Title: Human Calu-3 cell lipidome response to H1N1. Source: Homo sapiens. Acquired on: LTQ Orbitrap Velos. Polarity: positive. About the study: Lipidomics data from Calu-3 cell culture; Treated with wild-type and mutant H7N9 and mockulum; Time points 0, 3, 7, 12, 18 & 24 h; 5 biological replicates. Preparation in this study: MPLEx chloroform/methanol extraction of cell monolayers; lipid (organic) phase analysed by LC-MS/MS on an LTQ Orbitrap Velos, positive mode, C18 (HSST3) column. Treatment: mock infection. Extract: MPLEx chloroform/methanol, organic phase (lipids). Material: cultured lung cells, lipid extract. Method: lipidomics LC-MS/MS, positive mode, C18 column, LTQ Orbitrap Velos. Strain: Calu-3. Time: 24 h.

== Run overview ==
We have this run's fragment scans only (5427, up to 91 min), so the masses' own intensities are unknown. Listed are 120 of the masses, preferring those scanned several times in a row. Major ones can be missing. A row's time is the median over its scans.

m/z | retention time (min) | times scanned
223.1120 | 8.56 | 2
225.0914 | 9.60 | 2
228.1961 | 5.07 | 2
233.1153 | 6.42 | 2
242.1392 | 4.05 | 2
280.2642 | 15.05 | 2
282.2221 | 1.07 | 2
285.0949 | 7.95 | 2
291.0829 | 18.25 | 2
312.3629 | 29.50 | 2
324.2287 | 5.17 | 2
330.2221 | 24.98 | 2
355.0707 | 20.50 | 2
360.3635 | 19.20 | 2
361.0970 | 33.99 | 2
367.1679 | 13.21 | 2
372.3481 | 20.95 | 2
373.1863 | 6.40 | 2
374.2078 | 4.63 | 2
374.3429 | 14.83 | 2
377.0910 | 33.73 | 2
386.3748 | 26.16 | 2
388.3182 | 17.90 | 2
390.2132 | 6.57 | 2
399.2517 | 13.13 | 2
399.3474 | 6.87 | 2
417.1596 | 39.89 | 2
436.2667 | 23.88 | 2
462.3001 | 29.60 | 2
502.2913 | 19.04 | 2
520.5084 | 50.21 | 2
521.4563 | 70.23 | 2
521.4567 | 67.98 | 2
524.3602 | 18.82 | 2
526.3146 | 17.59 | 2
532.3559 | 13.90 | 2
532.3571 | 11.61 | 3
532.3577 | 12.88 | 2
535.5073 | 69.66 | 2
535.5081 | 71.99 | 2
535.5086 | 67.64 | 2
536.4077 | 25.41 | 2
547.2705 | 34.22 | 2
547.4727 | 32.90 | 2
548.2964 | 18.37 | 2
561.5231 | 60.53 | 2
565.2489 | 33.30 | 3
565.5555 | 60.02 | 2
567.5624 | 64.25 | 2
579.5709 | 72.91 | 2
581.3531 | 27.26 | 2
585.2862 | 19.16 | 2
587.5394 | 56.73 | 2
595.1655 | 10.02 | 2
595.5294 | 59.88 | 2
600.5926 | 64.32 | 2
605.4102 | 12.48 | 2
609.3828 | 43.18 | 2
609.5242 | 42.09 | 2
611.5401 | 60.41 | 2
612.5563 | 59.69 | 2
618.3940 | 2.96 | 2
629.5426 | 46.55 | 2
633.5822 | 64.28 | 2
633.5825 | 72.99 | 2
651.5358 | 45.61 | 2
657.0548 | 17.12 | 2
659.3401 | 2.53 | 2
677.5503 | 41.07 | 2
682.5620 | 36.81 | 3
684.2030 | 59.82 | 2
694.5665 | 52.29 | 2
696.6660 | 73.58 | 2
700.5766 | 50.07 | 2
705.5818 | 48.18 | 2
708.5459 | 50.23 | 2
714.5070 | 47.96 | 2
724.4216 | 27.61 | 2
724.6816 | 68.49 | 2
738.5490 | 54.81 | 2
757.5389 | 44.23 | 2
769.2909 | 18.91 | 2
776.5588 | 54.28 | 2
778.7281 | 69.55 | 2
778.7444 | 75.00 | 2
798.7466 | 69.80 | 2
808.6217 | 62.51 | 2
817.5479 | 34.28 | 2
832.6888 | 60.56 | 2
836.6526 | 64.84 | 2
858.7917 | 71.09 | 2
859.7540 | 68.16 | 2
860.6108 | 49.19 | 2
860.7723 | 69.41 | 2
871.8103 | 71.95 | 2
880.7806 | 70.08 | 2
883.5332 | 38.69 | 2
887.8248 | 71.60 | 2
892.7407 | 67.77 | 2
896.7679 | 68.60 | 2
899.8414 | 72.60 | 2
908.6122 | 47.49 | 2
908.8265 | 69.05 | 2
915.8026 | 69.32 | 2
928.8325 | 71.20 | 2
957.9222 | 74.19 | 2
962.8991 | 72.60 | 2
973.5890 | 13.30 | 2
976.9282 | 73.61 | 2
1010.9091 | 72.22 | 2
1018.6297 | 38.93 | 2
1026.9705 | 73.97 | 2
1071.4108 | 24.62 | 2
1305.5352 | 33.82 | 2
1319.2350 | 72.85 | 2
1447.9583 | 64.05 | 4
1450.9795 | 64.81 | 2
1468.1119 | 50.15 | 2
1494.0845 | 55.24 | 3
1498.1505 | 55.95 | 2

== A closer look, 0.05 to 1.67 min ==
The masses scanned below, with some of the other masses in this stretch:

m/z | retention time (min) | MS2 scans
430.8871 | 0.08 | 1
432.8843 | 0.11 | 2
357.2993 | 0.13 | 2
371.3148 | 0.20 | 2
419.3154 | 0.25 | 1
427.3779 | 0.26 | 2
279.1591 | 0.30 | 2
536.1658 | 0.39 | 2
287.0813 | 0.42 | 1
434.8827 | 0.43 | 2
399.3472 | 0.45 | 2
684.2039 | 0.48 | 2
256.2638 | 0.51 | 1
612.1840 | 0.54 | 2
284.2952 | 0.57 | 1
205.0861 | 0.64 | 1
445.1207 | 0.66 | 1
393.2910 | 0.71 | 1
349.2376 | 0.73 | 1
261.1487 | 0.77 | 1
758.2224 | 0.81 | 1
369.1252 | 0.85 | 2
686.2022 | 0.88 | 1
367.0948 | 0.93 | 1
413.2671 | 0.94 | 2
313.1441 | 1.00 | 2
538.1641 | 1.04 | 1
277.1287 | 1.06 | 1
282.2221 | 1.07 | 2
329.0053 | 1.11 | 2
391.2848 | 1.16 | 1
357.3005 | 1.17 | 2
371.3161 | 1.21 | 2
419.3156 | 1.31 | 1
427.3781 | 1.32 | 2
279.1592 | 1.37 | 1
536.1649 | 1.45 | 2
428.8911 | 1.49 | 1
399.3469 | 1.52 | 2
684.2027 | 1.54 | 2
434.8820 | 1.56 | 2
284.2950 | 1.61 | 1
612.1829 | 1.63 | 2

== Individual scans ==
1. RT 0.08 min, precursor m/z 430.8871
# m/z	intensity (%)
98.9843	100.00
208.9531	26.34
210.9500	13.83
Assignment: Likely inorganic or metal-containing ion.

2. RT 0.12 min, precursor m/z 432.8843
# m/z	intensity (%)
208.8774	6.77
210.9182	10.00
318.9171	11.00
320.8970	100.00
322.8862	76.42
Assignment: Likely inorganic or metal-containing ion. A better scan would help confirm this.

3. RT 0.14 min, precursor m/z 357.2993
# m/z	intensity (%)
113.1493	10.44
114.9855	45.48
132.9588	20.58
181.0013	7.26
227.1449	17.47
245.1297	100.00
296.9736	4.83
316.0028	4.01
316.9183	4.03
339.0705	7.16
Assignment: Tentative composition C21H41O4+. A better scan would help confirm this. Much of the strong signal is not assigned to this ion.

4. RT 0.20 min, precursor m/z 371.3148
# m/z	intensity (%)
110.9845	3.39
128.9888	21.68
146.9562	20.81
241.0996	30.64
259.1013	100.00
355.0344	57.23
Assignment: Ion formula C22H43O4+; adduct and structure open. A better scan would help confirm this. Much of the strong signal is not assigned to this ion.

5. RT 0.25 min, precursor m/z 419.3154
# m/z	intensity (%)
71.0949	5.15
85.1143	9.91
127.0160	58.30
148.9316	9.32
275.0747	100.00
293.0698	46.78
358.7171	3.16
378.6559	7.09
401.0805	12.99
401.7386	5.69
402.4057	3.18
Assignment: Tentative composition C26H43O4+. A better scan would help confirm this. Much of the strong signal is not assigned to this ion.

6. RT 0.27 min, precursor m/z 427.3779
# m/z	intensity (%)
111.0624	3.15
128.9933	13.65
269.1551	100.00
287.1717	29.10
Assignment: Ion formula C26H51O4+; adduct and structure open. A better scan would help confirm this. Much of the strong signal is not assigned to this ion.

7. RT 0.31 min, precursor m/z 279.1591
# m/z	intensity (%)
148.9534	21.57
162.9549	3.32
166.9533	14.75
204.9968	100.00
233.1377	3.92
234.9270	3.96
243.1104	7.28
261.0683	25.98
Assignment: Ion formula C16H23O4+; adduct and structure open. A better scan would help confirm this. Much of the strong signal is not assigned to this ion.

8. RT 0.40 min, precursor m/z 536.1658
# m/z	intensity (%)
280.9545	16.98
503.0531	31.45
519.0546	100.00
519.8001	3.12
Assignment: Likely siloxane background ion. A better scan would help confirm this.

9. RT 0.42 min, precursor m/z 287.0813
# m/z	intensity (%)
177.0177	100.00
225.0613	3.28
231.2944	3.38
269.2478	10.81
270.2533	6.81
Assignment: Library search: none. Candidate ion formulas, none certain: C10H15N4O4S+, score 0.09.

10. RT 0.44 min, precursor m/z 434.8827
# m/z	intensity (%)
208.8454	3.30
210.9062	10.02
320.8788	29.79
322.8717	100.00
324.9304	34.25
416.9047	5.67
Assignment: Likely inorganic or metal-containing ion.

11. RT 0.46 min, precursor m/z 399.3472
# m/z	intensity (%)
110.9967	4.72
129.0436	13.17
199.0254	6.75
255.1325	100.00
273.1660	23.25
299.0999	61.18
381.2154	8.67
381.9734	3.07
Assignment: Ion formula C24H47O4+; adduct and structure open. A better scan would help confirm this. Much of the strong signal is not assigned to this ion.

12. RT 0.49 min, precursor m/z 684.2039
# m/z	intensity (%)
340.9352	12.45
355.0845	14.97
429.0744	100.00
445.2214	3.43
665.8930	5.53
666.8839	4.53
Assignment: Likely siloxane background ion. A better scan would help confirm this.

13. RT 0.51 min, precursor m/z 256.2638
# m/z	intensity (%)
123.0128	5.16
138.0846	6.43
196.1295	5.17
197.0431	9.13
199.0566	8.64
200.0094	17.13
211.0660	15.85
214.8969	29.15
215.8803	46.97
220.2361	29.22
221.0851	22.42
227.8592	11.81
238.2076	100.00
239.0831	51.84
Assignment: Tentative composition C16H34NO+. Much of the strong signal is not assigned to this ion.

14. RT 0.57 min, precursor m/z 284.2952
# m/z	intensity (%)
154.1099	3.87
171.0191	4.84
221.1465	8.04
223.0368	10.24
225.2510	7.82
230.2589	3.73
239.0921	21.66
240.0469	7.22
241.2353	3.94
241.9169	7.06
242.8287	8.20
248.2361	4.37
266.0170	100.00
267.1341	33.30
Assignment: Tentative composition C18H38NO+. Much of the strong signal is not assigned to this ion.

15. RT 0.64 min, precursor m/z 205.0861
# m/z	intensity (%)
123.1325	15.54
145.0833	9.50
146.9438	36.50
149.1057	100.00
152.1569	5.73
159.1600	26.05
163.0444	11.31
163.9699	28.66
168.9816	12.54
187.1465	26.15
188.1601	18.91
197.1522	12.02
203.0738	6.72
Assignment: Tentative composition C12H13O3+. A better scan would help confirm this. Much of the strong signal is not assigned to this ion.

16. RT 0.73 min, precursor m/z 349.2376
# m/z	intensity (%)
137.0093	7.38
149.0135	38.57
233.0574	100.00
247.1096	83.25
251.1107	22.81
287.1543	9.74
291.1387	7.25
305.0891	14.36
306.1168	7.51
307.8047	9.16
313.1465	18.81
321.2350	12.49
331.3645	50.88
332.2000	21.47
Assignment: Tentative composition C21H33O4+. A better scan would help confirm this. Much of the strong signal is not assigned to this ion.

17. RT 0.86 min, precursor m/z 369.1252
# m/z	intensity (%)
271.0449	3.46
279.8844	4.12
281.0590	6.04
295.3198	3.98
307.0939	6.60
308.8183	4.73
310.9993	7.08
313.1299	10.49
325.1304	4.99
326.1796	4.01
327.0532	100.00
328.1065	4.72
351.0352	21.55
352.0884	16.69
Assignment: Tentative composition C21H22O4P+. A better scan would help confirm this. Much of the strong signal is not assigned to this ion.

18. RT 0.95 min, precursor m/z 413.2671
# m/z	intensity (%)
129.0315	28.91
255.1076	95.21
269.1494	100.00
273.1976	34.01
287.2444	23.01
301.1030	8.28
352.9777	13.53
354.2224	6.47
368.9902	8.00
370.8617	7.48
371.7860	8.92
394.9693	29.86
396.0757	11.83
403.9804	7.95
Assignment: Ion formula C24H38NaO4+; adduct and structure open. A better scan would help confirm this. Much of the strong signal is not assigned to this ion.

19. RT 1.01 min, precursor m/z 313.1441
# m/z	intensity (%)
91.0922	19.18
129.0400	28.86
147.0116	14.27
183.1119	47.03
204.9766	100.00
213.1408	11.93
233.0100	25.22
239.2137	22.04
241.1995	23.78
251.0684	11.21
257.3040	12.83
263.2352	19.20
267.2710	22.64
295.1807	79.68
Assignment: Tentative composition C19H21O4+. A better scan would help confirm this. Much of the strong signal is not assigned to this ion.

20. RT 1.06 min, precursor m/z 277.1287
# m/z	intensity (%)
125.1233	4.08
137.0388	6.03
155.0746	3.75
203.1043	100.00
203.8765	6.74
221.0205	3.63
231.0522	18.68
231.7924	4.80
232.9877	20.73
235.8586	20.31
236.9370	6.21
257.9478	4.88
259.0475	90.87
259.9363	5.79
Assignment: Tentative composition C12H21O7+. A better scan would help confirm this. Much of the strong signal is not assigned to this ion.

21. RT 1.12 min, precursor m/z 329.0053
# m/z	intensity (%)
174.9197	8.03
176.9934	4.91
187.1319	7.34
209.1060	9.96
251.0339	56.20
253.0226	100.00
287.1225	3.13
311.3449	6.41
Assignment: Likely inorganic or metal-containing ion. A better scan would help confirm this.

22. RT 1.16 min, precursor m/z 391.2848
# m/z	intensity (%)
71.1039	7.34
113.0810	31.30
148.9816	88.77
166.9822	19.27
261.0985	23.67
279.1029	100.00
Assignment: Tentative composition C24H39O4+. A better scan would help confirm this. Much of the strong signal is not assigned to this ion.

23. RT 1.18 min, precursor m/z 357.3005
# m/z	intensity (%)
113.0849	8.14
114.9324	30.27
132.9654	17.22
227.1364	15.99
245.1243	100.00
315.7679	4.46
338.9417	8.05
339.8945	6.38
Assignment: Tentative composition C21H41O4+. A better scan would help confirm this. Much of the strong signal is not assigned to this ion.

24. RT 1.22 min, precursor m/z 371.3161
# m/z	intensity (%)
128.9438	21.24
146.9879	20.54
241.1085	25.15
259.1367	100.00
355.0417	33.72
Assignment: Ion formula C22H43O4+; adduct and structure open. A better scan would help confirm this. Much of the strong signal is not assigned to this ion.

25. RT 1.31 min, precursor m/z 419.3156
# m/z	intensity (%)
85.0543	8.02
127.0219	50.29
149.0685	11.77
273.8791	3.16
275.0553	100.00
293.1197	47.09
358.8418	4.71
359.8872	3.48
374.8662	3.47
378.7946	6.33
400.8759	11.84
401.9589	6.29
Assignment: Tentative composition C26H43O4+. A better scan would help confirm this. Much of the strong signal is not assigned to this ion.

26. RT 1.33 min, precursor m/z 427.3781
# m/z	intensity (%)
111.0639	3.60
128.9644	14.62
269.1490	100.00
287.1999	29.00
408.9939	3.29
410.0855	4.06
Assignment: Ion formula C26H51O4+; adduct and structure open. A better scan would help confirm this. Much of the strong signal is not assigned to this ion.

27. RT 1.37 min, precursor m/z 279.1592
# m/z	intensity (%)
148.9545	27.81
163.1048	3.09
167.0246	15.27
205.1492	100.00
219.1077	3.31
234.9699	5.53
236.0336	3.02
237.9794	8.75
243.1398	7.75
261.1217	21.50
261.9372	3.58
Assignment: Ion formula C16H23O4+; adduct and structure open. A better scan would help confirm this. Much of the strong signal is not assigned to this ion.

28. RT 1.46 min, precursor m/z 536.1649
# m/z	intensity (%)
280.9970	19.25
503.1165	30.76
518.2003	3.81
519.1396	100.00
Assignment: Likely siloxane background ion. A better scan would help confirm this.

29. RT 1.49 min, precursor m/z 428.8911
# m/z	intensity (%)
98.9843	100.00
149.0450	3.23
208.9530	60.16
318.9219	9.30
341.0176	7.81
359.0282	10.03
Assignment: Likely Tris(1,3-dichloro-2-propyl) phosphate, O=P(OC(CCl)CCl)(OC(CCl)CCl)OC(CCl)CCl or a close isomer (C9H15Cl6O4P, [M+H]+). Class: Organic phosphoric acids and derivatives.
Candidates for C9H15Cl6O4P [M+H]+, with the chance of each:
  Tris(1,3-dichloro-2-propyl) phosphate, O=P(OC(CCl)CCl)(OC(CCl)CCl)OC(CCl)CCl: 0.40
  something else: 0.60
Annotated peaks:
  208.9530 C3H8Cl2O4P+

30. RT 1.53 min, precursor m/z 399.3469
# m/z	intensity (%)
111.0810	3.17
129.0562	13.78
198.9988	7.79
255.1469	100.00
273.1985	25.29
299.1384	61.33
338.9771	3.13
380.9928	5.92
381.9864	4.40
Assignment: Ion formula C24H47O4+; adduct and structure open. A better scan would help confirm this. Much of the strong signal is not assigned to this ion.

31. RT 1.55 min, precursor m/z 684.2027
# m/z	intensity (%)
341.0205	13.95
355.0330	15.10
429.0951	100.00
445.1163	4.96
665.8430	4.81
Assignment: Likely siloxane background ion. A better scan would help confirm this.

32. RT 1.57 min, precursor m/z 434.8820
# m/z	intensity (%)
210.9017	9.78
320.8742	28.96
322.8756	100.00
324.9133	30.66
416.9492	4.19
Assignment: Likely inorganic or metal-containing ion.

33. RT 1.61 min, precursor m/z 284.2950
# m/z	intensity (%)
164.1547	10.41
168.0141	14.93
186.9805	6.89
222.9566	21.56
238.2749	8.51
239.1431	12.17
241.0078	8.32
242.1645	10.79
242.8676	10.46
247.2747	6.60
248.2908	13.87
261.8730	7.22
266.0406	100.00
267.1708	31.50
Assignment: Tentative composition C18H38NO+. Much of the strong signal is not assigned to this ion.

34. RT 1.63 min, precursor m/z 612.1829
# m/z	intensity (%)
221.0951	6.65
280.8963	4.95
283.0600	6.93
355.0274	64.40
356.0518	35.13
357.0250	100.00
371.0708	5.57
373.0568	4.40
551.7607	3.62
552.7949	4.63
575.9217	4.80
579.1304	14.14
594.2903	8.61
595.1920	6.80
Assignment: Likely siloxane background ion. A better scan would help confirm this.

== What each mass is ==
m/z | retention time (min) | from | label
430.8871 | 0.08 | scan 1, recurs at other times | probably an inorganic or metal-containing ion (perhaps background, or a peak's tail)
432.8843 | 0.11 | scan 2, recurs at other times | probably an inorganic or metal-containing ion (perhaps background, or a peak's tail)
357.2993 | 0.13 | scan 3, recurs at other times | tentatively C21H41O4+ (the spectrum may be mixed) (perhaps background, or a peak's tail)
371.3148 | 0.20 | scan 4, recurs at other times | probably C22H43O4+ (the spectrum may be mixed) (perhaps background, or a peak's tail)
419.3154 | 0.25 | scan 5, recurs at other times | tentatively C26H43O4+ (the spectrum may be mixed) (perhaps background, or a peak's tail)
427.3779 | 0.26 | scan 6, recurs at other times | probably C26H51O4+ (the spectrum may be mixed) (perhaps background, or a peak's tail)
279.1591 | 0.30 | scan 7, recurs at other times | probably C16H23O4+ (the spectrum may be mixed) (perhaps background, or a peak's tail)
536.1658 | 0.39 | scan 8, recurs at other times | probably a siloxane background ion (perhaps background, or a peak's tail)
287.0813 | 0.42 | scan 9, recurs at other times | unassigned (perhaps background, or a peak's tail)
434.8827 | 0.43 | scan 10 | probably an inorganic or metal-containing ion
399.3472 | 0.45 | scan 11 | probably C24H47O4+ (the spectrum may be mixed)
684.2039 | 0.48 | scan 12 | probably a siloxane background ion
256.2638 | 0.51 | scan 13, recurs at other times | tentatively C16H34NO+ (the spectrum may be mixed) (perhaps background, or a peak's tail)
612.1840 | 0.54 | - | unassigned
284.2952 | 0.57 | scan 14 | tentatively C18H38NO+ (the spectrum may be mixed)
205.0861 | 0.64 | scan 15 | tentatively C12H13O3+ (the spectrum may be mixed)
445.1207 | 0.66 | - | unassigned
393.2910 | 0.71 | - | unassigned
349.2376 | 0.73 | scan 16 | tentatively C21H33O4+ (the spectrum may be mixed)
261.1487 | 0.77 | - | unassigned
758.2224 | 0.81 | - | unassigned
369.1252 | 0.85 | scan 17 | tentatively C21H22O4P+ (the spectrum may be mixed)
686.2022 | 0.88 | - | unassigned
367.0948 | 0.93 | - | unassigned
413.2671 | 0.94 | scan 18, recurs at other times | probably C24H38NaO4+ (the spectrum may be mixed) (perhaps background, or a peak's tail)
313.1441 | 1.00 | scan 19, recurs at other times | tentatively C19H21O4+ (the spectrum may be mixed) (perhaps background, or a peak's tail)
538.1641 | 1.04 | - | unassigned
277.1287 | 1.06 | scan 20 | tentatively C12H21O7+ (the spectrum may be mixed)
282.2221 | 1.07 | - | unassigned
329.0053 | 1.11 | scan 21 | probably an inorganic or metal-containing ion
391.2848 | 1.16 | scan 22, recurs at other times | tentatively C24H39O4+ (the spectrum may be mixed) (perhaps background, or a peak's tail)
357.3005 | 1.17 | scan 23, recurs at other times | tentatively C21H41O4+ (the spectrum may be mixed) (perhaps background, or a peak's tail)
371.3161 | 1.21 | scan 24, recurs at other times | probably C22H43O4+ (the spectrum may be mixed) (perhaps background, or a peak's tail)
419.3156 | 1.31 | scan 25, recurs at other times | tentatively C26H43O4+ (the spectrum may be mixed) (perhaps background, or a peak's tail)
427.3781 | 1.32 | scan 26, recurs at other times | probably C26H51O4+ (the spectrum may be mixed) (perhaps background, or a peak's tail)
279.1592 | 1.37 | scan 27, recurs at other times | probably C16H23O4+ (the spectrum may be mixed) (perhaps background, or a peak's tail)
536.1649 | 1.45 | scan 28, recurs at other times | probably a siloxane background ion (perhaps background, or a peak's tail)
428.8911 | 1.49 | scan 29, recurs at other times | likely Tris(1,3-dichloro-2-propyl) phosphate or an isomer, C9H15Cl6O4P [M+H]+, usually a lab contaminant (perhaps background, or a peak's tail)
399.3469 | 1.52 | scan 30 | probably C24H47O4+ (the spectrum may be mixed)
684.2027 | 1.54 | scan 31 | probably a siloxane background ion
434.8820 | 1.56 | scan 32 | probably an inorganic or metal-containing ion
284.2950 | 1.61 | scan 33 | tentatively C18H38NO+ (the spectrum may be mixed)
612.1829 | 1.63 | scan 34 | probably a siloxane background ion